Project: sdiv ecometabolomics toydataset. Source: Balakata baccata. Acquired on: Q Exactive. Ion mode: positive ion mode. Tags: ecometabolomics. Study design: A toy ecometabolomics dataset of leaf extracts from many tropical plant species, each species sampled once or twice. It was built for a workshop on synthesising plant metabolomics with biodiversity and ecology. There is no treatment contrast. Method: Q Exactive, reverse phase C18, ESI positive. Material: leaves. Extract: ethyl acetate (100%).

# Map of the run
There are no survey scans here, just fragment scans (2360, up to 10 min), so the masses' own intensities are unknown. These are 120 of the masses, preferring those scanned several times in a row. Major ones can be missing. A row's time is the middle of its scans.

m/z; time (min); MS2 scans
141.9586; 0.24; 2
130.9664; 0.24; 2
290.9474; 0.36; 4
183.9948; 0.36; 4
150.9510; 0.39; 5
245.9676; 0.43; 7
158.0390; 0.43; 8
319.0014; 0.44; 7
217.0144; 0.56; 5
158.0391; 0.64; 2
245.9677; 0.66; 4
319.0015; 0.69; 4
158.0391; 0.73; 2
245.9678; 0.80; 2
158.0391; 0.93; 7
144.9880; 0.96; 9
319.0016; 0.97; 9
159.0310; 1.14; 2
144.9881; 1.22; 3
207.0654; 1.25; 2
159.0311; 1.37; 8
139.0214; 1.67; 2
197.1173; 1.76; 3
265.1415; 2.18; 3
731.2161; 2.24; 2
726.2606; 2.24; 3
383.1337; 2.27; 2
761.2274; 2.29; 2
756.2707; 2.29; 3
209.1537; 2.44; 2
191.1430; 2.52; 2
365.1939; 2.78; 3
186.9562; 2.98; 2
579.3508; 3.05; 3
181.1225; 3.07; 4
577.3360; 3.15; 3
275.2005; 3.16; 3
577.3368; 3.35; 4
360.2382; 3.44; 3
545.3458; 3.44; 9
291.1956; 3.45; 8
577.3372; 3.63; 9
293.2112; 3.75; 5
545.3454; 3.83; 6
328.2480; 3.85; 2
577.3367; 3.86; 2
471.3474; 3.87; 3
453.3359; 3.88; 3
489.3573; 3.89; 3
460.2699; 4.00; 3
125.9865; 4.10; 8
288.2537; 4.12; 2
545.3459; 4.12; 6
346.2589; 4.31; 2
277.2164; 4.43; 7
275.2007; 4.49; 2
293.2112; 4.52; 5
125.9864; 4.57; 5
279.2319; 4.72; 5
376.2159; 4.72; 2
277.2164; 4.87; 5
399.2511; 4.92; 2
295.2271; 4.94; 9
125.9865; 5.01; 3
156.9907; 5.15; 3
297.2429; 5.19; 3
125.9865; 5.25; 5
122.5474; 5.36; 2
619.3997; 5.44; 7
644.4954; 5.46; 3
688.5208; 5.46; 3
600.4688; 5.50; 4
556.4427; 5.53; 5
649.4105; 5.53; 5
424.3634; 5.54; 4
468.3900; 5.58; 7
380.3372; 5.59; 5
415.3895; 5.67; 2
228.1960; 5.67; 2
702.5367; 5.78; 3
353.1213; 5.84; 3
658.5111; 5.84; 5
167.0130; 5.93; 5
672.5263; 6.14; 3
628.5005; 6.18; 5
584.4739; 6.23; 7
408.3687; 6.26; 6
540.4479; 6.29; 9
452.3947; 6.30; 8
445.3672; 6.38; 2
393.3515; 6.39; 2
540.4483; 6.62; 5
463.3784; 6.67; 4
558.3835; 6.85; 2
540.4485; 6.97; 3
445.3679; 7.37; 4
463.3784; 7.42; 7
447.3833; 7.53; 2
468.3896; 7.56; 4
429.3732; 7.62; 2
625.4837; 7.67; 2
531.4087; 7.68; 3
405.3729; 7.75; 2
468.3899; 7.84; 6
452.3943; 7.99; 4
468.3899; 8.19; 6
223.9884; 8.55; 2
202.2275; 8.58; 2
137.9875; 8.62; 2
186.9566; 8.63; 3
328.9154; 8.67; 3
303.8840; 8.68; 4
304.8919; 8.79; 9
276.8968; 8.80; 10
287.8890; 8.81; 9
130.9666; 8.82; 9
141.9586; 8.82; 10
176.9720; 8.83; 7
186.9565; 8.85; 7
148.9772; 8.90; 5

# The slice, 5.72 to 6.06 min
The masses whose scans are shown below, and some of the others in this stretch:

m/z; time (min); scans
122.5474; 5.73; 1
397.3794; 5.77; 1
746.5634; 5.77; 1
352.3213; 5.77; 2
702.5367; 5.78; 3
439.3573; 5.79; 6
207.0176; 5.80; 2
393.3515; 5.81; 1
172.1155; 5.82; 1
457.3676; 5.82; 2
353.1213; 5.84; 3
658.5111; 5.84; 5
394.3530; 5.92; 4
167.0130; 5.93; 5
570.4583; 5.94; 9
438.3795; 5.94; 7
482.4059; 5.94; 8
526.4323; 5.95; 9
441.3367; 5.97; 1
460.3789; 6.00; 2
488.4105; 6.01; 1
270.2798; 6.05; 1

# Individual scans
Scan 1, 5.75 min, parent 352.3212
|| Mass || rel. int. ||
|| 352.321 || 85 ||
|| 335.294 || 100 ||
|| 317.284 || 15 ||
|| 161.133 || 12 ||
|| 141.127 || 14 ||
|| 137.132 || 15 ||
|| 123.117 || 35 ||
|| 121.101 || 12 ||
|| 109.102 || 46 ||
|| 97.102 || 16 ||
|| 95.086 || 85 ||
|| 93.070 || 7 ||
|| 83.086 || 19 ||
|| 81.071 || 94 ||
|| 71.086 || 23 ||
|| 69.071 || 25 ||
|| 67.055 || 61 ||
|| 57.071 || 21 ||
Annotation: Fragment formulas: 335.294 C22H39O2+, 95.086 C7H11+, 81.071 C6H9+, 67.055 C5H7+. Composition C22H42NO2+; not identified further. Confidence 1.00.

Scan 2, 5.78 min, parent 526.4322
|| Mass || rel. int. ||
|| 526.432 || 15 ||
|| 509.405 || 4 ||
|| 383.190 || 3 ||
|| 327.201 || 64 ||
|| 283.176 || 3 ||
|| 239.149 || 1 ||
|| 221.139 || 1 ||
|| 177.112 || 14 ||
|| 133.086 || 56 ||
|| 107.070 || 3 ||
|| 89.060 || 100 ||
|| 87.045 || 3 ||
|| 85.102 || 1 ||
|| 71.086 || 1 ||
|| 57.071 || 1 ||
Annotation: Ion C27H60NO8+, likely [M+NH4]+ of C27H56O8; structure open. Confidence 0.99.
Structure candidates for C27H56O8 [M+NH4]+, most likely first:
- CCCCCCCCCCCCCOCCOCCOCCOCCOCCOCCOCCO (19%)
- CCCCCCCCCCCC(C)OCCOCCOCCOCCOCCOCCOCCO (in silico) (10%)
- other (71%)

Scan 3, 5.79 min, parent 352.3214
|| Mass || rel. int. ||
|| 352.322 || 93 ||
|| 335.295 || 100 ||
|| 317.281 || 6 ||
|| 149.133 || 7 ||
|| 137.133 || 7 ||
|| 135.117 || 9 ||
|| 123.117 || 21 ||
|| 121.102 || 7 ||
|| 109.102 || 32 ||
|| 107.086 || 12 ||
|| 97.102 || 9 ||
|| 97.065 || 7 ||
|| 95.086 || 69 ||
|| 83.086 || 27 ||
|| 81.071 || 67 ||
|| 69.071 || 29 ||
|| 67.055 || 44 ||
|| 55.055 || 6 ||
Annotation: Assigned ions: 335.295 C22H39O2+, 109.102 C8H13+, 95.086 C7H11+, 81.071 C6H9+, 69.071 C5H9+, 67.055 C5H7+. Composition C22H42NO2+; not identified further. Confidence 1.00.

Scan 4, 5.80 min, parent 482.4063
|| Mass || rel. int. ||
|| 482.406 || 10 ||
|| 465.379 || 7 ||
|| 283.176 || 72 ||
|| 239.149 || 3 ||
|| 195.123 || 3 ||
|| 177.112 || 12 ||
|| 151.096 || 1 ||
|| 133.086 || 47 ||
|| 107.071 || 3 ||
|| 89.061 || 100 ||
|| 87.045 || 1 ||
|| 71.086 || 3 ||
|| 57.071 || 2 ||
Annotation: Assigned ions: 465.379 C25H53O7+, 283.176 C12H27O7+. Ion C25H56NO7+, likely [M+NH4]+ of C25H52O7; structure open. Confidence 0.92.
Structure candidates for C25H52O7 [M+NH4]+, most likely first:
- CCCCCCCCCCCCCOCCOCCOCCOCCOCCOCCO (28%)
- CCCCCCCCCCCC(C)OCCOCCOCCOCCOCCOCCO (in silico) (6%)
- other (66%)

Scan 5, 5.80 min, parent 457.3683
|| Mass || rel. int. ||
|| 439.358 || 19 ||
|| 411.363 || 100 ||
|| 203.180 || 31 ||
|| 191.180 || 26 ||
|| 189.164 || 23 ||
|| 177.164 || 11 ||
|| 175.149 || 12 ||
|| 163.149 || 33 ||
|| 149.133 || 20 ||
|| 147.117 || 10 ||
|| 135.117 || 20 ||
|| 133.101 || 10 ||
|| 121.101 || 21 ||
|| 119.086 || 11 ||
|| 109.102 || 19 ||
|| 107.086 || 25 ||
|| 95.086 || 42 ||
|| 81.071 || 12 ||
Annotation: Fragments: 411.363 C29H47O+, 203.180 C15H23+, 191.180 C14H23+, 163.149 C12H19+, 107.086 C8H11+, 95.086 C7H11+. Ion C30H49O3+, likely [M+H]+ of C30H48O3; structure open. Confidence 0.97. Likely class: Prenol lipids.

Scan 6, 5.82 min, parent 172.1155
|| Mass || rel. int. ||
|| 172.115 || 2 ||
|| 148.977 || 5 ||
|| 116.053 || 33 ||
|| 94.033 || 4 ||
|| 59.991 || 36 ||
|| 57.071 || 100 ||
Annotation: Peaks explained: 116.053 C5H10NS+, 59.991 CH2NS+, 57.071 C4H9+. Ion C9H18NS+, likely [M+H]+ of C9H17NS; structure open. Confidence 0.95.
Structure candidates for C9H17NS [M+H]+, most likely first:
- 1-isothiocyanato-2,4,4-trimethylpentane, CC(CN=C=S)CC(C)(C)C (15%)
- CC(C)CCCCCN=C=S (in silico) (7%)
- 1-isothiocyanatooctane, CCCCCCCCN=C=S (5%)
- other (73%)

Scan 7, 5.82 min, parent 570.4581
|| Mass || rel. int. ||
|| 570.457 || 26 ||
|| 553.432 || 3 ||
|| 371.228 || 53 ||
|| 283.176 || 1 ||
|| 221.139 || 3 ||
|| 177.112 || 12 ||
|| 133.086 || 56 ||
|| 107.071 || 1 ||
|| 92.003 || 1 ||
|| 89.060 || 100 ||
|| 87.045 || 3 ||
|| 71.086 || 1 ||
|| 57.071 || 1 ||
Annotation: Assigned product ions: 371.228 C16H35O9+, 177.112 C8H17O4+, 133.086 C6H13O3+, 89.060 C4H9O2+. Ion C29H64NO9+, likely [M+NH4]+ of C29H60O9; structure open. Confidence 0.96.
Structure candidates for C29H60O9 [M+NH4]+, most likely first:
- CCCCCCCCCCCC(C)OCCOCCOCCOCCOCCOCCOCCOCCO (26%)
- CCCCCCCCCCCCCOCCOCCOCCOCCOCCOCCOCCOCCO (14%)
- CCCCCCCCCCC(CC)OCCOCCOCCOCCOCCOCCOCCOCCO (in silico) (4%)
- CCCCCCC(CCCCCC)OCCOCCOCCOCCOCCOCCOCCOCCO (in silico) (3%)
- other (53%)

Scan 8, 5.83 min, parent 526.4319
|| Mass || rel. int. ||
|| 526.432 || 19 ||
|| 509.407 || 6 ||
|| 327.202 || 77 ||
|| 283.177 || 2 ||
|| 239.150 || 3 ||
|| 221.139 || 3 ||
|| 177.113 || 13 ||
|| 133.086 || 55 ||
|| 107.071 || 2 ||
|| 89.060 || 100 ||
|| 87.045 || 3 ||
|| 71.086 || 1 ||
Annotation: Peaks explained: 509.407 C27H57O8+, 327.202 C14H31O8+. Ion C27H60NO8+, likely [M+NH4]+ of C27H56O8; structure open. Confidence 0.99. Likely class: Organooxygen compounds.
Structure candidates for C27H56O8 [M+NH4]+, most likely first:
- CCCCCCCCCCCCCOCCOCCOCCOCCOCCOCCOCCO (19%)
- CCCCCCCCCCCC(C)OCCOCCOCCOCCOCCOCCOCCO (in silico) (10%)
- other (71%)

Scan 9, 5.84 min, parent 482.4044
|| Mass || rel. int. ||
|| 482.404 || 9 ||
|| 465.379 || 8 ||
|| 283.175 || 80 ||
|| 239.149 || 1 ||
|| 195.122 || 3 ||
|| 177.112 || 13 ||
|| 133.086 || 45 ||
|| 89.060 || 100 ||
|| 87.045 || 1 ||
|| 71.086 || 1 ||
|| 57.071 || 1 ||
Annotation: Peaks explained: 465.379 C25H53O7+, 283.175 C12H27O7+. Ion C25H56NO7+, likely [M+NH4]+ of C25H52O7; structure open. Confidence 0.93.
Structure candidates for C25H52O7 [M+NH4]+, most likely first:
- CCCCCCCCCCCCCOCCOCCOCCOCCOCCOCCO (28%)
- CCCCCCCCCCCC(C)OCCOCCOCCOCCOCCOCCO (in silico) (6%)
- other (66%)

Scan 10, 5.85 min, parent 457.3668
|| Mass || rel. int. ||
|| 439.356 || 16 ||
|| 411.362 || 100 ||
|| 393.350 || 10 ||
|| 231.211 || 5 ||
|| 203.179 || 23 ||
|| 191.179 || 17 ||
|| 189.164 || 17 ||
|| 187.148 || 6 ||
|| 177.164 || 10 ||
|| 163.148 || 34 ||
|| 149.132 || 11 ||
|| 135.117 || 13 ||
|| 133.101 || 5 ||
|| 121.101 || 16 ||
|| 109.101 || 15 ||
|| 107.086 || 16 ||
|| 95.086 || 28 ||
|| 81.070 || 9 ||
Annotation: Fragments: 411.362 C29H47O+, 203.179 C15H23+, 191.179 C14H23+, 189.164 C14H21+, 163.148 C12H19+, 95.086 C7H11+. Ion C30H49O3+, likely [M+H]+ of C30H48O3; structure open. Confidence 0.96.

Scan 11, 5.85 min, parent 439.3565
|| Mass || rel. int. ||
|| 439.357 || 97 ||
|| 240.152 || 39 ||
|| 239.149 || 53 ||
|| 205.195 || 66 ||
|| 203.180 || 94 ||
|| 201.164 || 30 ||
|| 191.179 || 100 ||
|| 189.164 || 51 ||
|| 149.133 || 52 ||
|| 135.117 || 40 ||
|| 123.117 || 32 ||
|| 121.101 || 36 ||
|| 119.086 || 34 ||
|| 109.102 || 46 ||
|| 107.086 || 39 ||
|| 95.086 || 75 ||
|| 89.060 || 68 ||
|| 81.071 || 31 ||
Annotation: Appears at about the same time as scan 5, and the two masses fit one molecule, C30H48O3, as [M+H]+ there and [M+H-H2O]+ here. So this ion is probably C30H47O2+.

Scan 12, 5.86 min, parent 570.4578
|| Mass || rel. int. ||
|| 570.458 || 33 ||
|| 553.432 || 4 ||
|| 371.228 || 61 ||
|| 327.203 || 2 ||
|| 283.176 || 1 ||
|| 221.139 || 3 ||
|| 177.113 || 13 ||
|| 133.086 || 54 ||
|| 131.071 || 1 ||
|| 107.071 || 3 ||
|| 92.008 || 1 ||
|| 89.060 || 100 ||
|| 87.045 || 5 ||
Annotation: Assigned product ions: 371.228 C16H35O9+, 89.060 C4H9O2+. Ion C29H64NO9+, likely [M+NH4]+ of C29H60O9; structure open. Confidence 0.96.
Structure candidates for C29H60O9 [M+NH4]+, most likely first:
- CCCCCCCCCCCC(C)OCCOCCOCCOCCOCCOCCOCCOCCO (26%)
- CCCCCCCCCCCCCOCCOCCOCCOCCOCCOCCOCCOCCO (14%)
- CCCCCCCCCCC(CC)OCCOCCOCCOCCOCCOCCOCCOCCO (in silico) (4%)
- CCCCCCC(CCCCCC)OCCOCCOCCOCCOCCOCCOCCOCCO (in silico) (3%)
- other (53%)

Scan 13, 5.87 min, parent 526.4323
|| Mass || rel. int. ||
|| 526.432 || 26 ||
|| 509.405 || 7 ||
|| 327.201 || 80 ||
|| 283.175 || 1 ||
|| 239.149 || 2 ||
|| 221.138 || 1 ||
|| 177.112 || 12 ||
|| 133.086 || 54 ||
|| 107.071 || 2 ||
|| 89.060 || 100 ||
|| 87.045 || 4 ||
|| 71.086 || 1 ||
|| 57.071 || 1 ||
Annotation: Assigned product ions: 509.405 C27H57O8+, 327.201 C14H31O8+. Ion C27H60NO8+, likely [M+NH4]+ of C27H56O8; structure open. Confidence 0.99. Likely class: Organooxygen compounds.
Structure candidates for C27H56O8 [M+NH4]+, most likely first:
- CCCCCCCCCCCCCOCCOCCOCCOCCOCCOCCOCCO (19%)
- CCCCCCCCCCCC(C)OCCOCCOCCOCCOCCOCCOCCO (in silico) (10%)
- other (71%)

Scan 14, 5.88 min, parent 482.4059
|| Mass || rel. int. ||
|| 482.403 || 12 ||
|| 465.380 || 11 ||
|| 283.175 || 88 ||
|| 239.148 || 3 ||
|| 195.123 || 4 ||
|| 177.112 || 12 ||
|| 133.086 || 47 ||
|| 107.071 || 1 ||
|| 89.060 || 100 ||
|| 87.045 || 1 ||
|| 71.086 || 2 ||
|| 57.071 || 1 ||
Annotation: Assigned ions: 465.380 C25H53O7+, 283.175 C12H27O7+. Ion C25H56NO7+, likely [M+NH4]+ of C25H52O7; structure open. Confidence 0.92.
Structure candidates for C25H52O7 [M+NH4]+, most likely first:
- CCCCCCCCCCCCCOCCOCCOCCOCCOCCOCCO (28%)
- CCCCCCCCCCCC(C)OCCOCCOCCOCCOCCOCCO (in silico) (6%)
- other (66%)

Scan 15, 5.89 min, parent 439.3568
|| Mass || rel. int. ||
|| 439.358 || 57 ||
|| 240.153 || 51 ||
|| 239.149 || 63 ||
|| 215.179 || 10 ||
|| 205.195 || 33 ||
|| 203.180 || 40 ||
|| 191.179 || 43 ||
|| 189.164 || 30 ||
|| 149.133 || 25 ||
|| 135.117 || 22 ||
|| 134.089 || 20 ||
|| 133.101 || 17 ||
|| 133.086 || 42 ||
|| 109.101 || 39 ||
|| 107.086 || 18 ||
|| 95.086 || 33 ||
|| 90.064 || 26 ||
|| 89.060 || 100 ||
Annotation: Appears at about the same time as scan 5, and the two masses fit one molecule, C30H48O3, as [M+H]+ there and [M+H-H2O]+ here. So this ion is probably C30H47O2+.

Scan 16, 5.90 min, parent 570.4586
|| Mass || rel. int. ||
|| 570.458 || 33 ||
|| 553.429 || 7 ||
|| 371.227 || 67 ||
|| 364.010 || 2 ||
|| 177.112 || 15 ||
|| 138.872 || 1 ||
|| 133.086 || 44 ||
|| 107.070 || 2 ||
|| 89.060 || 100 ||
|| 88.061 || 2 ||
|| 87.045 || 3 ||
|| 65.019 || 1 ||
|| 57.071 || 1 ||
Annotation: Assigned ions: 371.227 C16H35O9+, 89.060 C4H9O2+. Ion C29H64NO9+, likely [M+NH4]+ of C29H60O9; structure open. Confidence 0.94.
Structure candidates for C29H60O9 [M+NH4]+, most likely first:
- CCCCCCCCCCCC(C)OCCOCCOCCOCCOCCOCCOCCOCCO (26%)
- CCCCCCCCCCCCCOCCOCCOCCOCCOCCOCCOCCOCCO (14%)
- CCCCCCCCCCC(CC)OCCOCCOCCOCCOCCOCCOCCOCCO (in silico) (4%)
- CCCCCCC(CCCCCC)OCCOCCOCCOCCOCCOCCOCCOCCO (in silico) (3%)
- other (53%)

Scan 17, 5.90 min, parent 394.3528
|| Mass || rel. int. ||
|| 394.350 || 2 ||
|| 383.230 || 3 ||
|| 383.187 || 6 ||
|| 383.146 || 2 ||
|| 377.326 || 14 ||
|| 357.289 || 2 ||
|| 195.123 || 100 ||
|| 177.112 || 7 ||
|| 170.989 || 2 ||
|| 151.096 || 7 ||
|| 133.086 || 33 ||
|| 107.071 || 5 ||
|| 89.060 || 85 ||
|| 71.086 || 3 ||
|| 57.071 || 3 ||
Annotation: Assigned product ions: 377.326 C21H45O5+, 195.123 C8H19O5+. Ion C21H48NO5+, likely [M+NH4]+ of C21H44O5; structure open. Confidence 0.96.

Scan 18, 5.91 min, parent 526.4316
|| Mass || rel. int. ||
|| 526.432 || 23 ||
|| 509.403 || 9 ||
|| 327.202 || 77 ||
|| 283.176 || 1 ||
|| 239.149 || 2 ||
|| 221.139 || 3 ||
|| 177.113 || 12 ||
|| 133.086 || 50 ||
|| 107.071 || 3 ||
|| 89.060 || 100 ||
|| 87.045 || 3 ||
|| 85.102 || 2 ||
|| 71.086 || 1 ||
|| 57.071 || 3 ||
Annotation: Peaks explained: 509.403 C27H57O8+, 327.202 C14H31O8+. Ion C27H60NO8+, likely [M+NH4]+ of C27H56O8; structure open. Confidence 0.99.
Structure candidates for C27H56O8 [M+NH4]+, most likely first:
- CCCCCCCCCCCCCOCCOCCOCCOCCOCCOCCOCCO (19%)
- CCCCCCCCCCCC(C)OCCOCCOCCOCCOCCOCCOCCO (in silico) (10%)
- other (71%)

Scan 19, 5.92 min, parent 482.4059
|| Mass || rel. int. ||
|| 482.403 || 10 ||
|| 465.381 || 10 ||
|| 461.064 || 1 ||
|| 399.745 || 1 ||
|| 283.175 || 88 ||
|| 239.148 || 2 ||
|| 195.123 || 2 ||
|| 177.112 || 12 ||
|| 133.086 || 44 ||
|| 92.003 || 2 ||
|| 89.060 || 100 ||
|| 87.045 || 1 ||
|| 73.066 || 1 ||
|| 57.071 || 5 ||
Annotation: Ion C25H56NO7+, likely [M+NH4]+ of C25H52O7; structure open. Confidence 0.92.
Structure candidates for C25H52O7 [M+NH4]+, most likely first:
- CCCCCCCCCCCCCOCCOCCOCCOCCOCCOCCO (28%)
- CCCCCCCCCCCC(C)OCCOCCOCCOCCOCCOCCO (in silico) (6%)
- other (66%)

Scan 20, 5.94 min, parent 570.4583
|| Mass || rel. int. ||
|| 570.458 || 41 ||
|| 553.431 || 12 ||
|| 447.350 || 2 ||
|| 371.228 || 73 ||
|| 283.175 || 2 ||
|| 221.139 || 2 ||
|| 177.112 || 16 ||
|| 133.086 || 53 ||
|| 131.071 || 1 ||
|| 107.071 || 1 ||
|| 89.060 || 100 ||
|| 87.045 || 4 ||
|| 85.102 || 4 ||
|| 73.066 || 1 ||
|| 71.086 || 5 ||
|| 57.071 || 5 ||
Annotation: Fragment formulas: 371.228 C16H35O9+, 89.060 C4H9O2+. Ion C29H64NO9+, likely [M+NH4]+ of C29H60O9; structure open. Confidence 0.94.
Structure candidates for C29H60O9 [M+NH4]+, most likely first:
- CCCCCCCCCCCC(C)OCCOCCOCCOCCOCCOCCOCCOCCO (26%)
- CCCCCCCCCCCCCOCCOCCOCCOCCOCCOCCOCCOCCO (14%)
- CCCCCCCCCCC(CC)OCCOCCOCCOCCOCCOCCOCCOCCO (in silico) (4%)
- CCCCCCC(CCCCCC)OCCOCCOCCOCCOCCOCCOCCOCCO (in silico) (3%)
- other (53%)

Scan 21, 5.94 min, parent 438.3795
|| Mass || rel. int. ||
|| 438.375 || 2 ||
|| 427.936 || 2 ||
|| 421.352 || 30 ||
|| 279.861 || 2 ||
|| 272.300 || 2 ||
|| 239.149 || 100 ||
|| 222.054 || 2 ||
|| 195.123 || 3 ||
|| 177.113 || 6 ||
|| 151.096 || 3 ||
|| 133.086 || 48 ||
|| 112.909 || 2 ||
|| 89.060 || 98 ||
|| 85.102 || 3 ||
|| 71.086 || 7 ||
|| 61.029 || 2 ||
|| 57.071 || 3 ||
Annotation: Fragments: 421.352 C23H49O6+, 239.149 C10H23O6+, 71.086 C5H11+. Ion C23H52NO6+, likely [M+NH4]+ of C23H48O6; structure open. Confidence 0.96.

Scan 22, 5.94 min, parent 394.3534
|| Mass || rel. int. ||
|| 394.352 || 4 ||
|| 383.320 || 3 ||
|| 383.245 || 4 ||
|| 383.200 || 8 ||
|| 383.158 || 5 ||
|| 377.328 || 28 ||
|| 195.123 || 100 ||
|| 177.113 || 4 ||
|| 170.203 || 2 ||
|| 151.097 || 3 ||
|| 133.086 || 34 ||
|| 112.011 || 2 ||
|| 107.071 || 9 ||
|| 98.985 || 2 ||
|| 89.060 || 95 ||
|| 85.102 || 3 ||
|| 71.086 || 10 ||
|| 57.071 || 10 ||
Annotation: Fragment formulas: 377.328 C21H45O5+, 195.123 C8H19O5+. Ion C21H48NO5+, likely [M+NH4]+ of C21H44O5; structure open. Confidence 0.97. Likely class: Organooxygen compounds.

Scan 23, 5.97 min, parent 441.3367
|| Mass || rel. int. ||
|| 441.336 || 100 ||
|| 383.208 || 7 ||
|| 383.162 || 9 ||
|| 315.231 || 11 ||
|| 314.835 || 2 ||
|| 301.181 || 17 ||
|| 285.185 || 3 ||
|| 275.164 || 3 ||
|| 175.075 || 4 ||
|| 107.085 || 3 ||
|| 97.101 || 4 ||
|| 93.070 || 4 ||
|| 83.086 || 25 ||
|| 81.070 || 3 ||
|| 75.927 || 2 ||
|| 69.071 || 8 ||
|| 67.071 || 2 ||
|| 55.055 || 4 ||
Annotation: Assigned product ions: 315.231 C21H31O2+, 301.181 C19H25O3+, 83.086 C6H11+, 69.071 C5H9+. Composition C29H45O3+; not identified further. Confidence 0.93. Likely class: Steroids and steroid derivatives.

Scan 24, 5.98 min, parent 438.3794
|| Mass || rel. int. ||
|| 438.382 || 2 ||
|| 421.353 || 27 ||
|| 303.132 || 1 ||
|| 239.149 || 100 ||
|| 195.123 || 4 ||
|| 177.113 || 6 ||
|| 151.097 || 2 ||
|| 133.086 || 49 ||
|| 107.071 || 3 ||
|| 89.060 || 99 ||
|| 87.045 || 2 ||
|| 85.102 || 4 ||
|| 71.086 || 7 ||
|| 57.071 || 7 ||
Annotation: Fragment formulas: 421.353 C23H49O6+, 239.149 C10H23O6+. Ion C23H52NO6+, likely [M+NH4]+ of C23H48O6; structure open. Confidence 0.97. Likely class: Organooxygen compounds.

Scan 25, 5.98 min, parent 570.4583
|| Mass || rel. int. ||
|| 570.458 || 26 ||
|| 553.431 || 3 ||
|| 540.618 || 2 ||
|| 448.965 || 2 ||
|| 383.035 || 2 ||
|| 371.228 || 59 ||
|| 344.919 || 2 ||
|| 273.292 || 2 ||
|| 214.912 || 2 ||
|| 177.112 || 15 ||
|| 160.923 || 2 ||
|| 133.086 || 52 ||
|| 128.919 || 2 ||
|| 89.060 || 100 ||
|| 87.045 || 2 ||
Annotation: Fragments: 371.228 C16H35O9+, 89.060 C4H9O2+. Ion C29H64NO9+, likely [M+NH4]+ of C29H60O9; structure open. Confidence 0.94. Likely class: Organooxygen compounds.
Structure candidates for C29H60O9 [M+NH4]+, most likely first:
- CCCCCCCCCCCC(C)OCCOCCOCCOCCOCCOCCOCCOCCO (26%)
- CCCCCCCCCCCCCOCCOCCOCCOCCOCCOCCOCCOCCO (14%)
- CCCCCCCCCCC(CC)OCCOCCOCCOCCOCCOCCOCCOCCO (in silico) (4%)
- CCCCCCC(CCCCCC)OCCOCCOCCOCCOCCOCCOCCOCCO (in silico) (3%)
- other (53%)

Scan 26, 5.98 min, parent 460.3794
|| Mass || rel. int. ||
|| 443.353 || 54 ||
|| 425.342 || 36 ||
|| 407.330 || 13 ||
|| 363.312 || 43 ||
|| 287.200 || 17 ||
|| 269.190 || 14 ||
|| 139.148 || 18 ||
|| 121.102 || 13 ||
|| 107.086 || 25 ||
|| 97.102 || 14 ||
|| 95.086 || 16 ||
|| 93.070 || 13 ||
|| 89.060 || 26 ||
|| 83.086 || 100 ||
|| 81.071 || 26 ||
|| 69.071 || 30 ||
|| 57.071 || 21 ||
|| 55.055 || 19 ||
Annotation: Fragments: 443.353 C29H47O3+, 425.342 C29H45O2+, 83.086 C6H11+, 69.071 C5H9+. Ion C29H50NO3+, likely [M+NH4]+ of C29H46O3; structure open. Confidence 0.97.

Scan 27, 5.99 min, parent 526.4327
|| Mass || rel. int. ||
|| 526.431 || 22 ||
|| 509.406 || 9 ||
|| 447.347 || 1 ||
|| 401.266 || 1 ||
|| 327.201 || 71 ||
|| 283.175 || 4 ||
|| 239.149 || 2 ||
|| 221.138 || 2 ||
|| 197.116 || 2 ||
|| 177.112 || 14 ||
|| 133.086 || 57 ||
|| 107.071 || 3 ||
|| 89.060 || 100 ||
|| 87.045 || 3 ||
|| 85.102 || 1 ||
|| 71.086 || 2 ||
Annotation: Assigned ions: 509.406 C27H57O8+, 327.201 C14H31O8+. Ion C27H60NO8+, likely [M+NH4]+ of C27H56O8; structure open. Confidence 0.99.
Structure candidates for C27H56O8 [M+NH4]+, most likely first:
- CCCCCCCCCCCCCOCCOCCOCCOCCOCCOCCOCCO (19%)
- CCCCCCCCCCCC(C)OCCOCCOCCOCCOCCOCCOCCO (in silico) (10%)
- other (71%)

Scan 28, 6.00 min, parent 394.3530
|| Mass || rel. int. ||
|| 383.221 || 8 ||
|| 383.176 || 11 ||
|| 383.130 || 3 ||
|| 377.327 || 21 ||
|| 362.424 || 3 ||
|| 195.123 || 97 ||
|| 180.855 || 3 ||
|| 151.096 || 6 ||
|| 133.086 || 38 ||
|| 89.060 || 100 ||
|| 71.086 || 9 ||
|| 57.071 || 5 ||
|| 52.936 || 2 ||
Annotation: Fragment formulas: 377.327 C21H45O5+, 195.123 C8H19O5+, 151.096 C6H15O4+, 71.086 C5H11+. Ion C21H48NO5+, likely [M+NH4]+ of C21H44O5; structure open. Confidence 0.95.

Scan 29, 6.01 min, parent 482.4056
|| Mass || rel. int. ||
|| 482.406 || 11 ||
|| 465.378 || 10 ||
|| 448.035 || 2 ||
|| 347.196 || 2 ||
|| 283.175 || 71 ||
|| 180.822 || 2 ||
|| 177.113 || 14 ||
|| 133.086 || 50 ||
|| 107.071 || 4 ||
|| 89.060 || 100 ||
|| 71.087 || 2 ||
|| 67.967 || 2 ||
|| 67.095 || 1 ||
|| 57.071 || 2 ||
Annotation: Assigned ions: 465.378 C25H53O7+, 283.175 C12H27O7+. Ion C25H56NO7+, likely [M+NH4]+ of C25H52O7; structure open. Confidence 0.92. Likely class: Organooxygen compounds.
Structure candidates for C25H52O7 [M+NH4]+, most likely first:
- CCCCCCCCCCCCCOCCOCCOCCOCCOCCOCCO (28%)
- CCCCCCCCCCCC(C)OCCOCCOCCOCCOCCOCCO (in silico) (6%)
- other (66%)

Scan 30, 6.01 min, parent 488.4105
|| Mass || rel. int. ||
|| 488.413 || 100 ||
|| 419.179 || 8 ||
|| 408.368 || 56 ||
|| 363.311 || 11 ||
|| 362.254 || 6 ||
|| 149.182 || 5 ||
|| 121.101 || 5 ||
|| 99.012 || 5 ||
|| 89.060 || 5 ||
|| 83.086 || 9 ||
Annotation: Low-mass fragments fit 121.101 C9H13+, 89.060 C4H9O2+, 83.086 C6H11+. No confident formula. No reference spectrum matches.

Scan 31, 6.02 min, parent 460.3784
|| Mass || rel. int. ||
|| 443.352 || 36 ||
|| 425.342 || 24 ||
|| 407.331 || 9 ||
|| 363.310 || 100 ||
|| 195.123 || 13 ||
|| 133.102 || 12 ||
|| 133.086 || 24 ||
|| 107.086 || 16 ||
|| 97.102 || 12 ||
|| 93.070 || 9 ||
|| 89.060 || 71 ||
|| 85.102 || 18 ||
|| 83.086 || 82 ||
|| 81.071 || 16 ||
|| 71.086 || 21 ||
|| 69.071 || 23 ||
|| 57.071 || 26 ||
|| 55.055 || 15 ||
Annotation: Neutral losses: NH3 to 443.352, H2O + NH3 to 425.342. Assigned ions: 443.352 C29H47O3+, 83.086 C6H11+, 57.071 C4H9+. Best ion formula, uncertain: C29H50NO3+. Confidence 0.54.

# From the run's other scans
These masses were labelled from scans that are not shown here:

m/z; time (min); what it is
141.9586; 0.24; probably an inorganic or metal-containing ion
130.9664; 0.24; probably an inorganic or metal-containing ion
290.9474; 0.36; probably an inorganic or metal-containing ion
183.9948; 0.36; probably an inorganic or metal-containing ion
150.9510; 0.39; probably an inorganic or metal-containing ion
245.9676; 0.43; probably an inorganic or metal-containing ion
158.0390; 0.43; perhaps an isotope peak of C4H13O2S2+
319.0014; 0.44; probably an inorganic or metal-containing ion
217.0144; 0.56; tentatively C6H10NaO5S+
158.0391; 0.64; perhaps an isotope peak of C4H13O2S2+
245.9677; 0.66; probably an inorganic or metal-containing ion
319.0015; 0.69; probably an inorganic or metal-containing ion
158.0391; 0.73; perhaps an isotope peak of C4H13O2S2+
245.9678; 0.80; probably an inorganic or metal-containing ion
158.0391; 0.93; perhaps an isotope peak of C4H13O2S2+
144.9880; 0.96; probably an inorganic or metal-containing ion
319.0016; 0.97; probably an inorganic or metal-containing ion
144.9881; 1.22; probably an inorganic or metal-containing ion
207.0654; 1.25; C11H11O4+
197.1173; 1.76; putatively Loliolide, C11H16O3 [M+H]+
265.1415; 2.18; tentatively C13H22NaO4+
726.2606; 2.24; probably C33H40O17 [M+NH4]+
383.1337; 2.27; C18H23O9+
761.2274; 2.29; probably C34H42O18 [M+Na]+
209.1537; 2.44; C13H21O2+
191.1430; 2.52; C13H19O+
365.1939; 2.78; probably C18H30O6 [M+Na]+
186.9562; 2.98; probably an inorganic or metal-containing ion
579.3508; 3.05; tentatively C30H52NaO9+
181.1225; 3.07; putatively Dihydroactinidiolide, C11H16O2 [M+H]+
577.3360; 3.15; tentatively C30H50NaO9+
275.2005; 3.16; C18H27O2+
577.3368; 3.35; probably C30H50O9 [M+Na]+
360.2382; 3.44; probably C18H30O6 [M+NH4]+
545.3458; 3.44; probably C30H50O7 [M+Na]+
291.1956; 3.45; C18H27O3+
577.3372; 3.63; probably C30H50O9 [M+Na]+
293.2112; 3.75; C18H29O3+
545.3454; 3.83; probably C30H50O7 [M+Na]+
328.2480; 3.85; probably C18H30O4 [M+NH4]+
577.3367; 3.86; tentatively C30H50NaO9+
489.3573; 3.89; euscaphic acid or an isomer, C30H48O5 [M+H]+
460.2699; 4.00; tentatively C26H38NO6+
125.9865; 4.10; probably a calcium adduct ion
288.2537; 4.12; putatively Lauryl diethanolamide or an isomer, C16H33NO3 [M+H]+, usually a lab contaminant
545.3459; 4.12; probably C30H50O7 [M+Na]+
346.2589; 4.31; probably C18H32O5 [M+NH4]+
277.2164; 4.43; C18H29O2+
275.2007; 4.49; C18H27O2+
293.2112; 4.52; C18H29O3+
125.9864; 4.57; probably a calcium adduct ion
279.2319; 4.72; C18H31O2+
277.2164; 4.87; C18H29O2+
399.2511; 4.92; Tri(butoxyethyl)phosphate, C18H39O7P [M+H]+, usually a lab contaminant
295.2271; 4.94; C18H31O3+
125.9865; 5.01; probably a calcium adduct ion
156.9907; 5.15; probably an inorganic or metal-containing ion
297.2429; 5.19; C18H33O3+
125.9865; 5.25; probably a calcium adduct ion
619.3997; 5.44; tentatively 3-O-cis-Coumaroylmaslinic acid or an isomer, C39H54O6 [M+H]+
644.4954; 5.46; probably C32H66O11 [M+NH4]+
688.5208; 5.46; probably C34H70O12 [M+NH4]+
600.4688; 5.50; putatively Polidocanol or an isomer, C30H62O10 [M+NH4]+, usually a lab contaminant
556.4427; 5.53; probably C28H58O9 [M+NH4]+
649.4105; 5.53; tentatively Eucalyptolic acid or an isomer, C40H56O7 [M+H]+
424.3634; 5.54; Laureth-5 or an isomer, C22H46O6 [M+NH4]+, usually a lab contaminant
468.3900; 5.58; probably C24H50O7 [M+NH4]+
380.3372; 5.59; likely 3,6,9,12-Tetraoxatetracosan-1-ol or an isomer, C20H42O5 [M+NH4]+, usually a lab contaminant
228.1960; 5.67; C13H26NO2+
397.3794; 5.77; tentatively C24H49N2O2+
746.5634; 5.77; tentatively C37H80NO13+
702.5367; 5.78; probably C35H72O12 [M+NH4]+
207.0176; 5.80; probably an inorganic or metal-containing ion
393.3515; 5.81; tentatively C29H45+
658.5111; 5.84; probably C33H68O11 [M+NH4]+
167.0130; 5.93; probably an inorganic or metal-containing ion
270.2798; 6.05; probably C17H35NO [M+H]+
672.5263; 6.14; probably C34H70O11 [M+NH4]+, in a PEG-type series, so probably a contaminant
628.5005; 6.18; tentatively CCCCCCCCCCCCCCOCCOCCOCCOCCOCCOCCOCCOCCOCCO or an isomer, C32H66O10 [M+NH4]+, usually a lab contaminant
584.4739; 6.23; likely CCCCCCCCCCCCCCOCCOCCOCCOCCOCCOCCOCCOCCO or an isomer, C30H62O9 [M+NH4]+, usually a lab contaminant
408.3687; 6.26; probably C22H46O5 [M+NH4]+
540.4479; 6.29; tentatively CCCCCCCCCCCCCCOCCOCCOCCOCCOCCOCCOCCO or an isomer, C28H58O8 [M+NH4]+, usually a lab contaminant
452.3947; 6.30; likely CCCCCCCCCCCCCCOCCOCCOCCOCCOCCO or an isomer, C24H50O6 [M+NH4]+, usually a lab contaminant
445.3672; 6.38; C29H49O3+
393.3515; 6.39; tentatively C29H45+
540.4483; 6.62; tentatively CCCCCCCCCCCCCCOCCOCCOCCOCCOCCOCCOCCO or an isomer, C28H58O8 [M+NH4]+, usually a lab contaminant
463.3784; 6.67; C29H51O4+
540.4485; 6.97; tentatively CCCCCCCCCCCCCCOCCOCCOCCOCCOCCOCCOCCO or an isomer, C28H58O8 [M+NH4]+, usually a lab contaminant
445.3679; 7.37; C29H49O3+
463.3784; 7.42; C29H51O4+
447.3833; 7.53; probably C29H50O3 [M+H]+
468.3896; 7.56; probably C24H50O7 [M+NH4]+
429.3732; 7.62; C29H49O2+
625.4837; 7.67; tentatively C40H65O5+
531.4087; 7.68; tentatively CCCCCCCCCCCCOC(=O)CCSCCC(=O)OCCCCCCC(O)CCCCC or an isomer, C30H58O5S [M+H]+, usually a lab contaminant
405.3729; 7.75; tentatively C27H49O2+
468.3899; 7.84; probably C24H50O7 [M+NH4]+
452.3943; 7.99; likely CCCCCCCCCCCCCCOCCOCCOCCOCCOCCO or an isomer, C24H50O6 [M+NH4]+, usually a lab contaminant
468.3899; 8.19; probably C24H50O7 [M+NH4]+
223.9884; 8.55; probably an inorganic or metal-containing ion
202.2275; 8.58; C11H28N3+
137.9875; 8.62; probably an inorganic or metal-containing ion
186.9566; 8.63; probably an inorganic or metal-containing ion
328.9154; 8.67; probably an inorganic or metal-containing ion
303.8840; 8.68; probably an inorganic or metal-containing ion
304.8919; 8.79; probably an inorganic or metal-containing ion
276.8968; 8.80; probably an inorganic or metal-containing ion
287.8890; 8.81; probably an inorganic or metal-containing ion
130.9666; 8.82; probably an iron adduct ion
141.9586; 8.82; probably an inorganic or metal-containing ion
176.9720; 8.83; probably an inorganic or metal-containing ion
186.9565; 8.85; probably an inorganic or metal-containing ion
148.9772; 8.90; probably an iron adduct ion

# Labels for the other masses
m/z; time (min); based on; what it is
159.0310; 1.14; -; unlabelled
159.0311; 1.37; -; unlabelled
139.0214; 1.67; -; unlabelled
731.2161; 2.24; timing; probably [M+Na]+ of the molecule that gives 726.2606 (C33H40O17)
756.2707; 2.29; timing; probably [M+NH4]+ of the molecule that gives 761.2274 (C34H42O18)
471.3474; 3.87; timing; probably [M+H-H2O]+ of the molecule that gives 489.3573 (euscaphic acid or an isomer)
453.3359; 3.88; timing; probably [M+H-2H2O]+ of the molecule that gives 489.3573 (euscaphic acid or an isomer)
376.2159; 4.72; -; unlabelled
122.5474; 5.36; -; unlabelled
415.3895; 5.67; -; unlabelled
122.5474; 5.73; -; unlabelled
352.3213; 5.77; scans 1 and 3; C22H42NO2+
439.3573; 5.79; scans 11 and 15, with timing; probably [M+H-H2O]+ of the molecule that gives 457.3676 (C30H48O3)
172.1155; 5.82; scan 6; probably C9H17NS [M+H]+
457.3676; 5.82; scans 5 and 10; probably C30H48O3 [M+H]+
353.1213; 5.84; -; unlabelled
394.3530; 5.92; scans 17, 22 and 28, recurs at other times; probably C21H44O5 [M+NH4]+ (perhaps background, or a peak's tail)
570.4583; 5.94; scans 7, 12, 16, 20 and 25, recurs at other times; probably C29H60O9 [M+NH4]+ (perhaps background, or a peak's tail)
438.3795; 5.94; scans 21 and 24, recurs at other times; probably C23H48O6 [M+NH4]+ (perhaps background, or a peak's tail)
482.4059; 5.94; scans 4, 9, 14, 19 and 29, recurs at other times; probably C25H52O7 [M+NH4]+ (perhaps background, or a peak's tail)
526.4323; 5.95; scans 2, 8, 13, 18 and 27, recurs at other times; probably C27H56O8 [M+NH4]+ (perhaps background, or a peak's tail)
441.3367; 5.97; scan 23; C29H45O3+
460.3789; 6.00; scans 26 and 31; probably C29H46O3 [M+NH4]+
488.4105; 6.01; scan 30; unlabelled
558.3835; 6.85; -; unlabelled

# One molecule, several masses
- At 2.24 min, 2 masses probably come from one molecule, C33H40O17: 726.2606 [M+NH4]+ and 731.2161 [M+Na]+.
- At 2.29 min, 2 masses probably come from one molecule, C34H42O18: 761.2274 [M+Na]+ and 756.2707 [M+NH4]+.
- At 3.89 min, 3 masses probably come from one molecule, euscaphic acid or an isomer (C30H48O5): 489.3573 [M+H]+, 471.3474 [M+H-H2O]+ and 453.3359 [M+H-2H2O]+.
- At 5.82 min, 2 masses probably come from one molecule, C30H48O3: 457.3676 [M+H]+ and 439.3573 [M+H-H2O]+.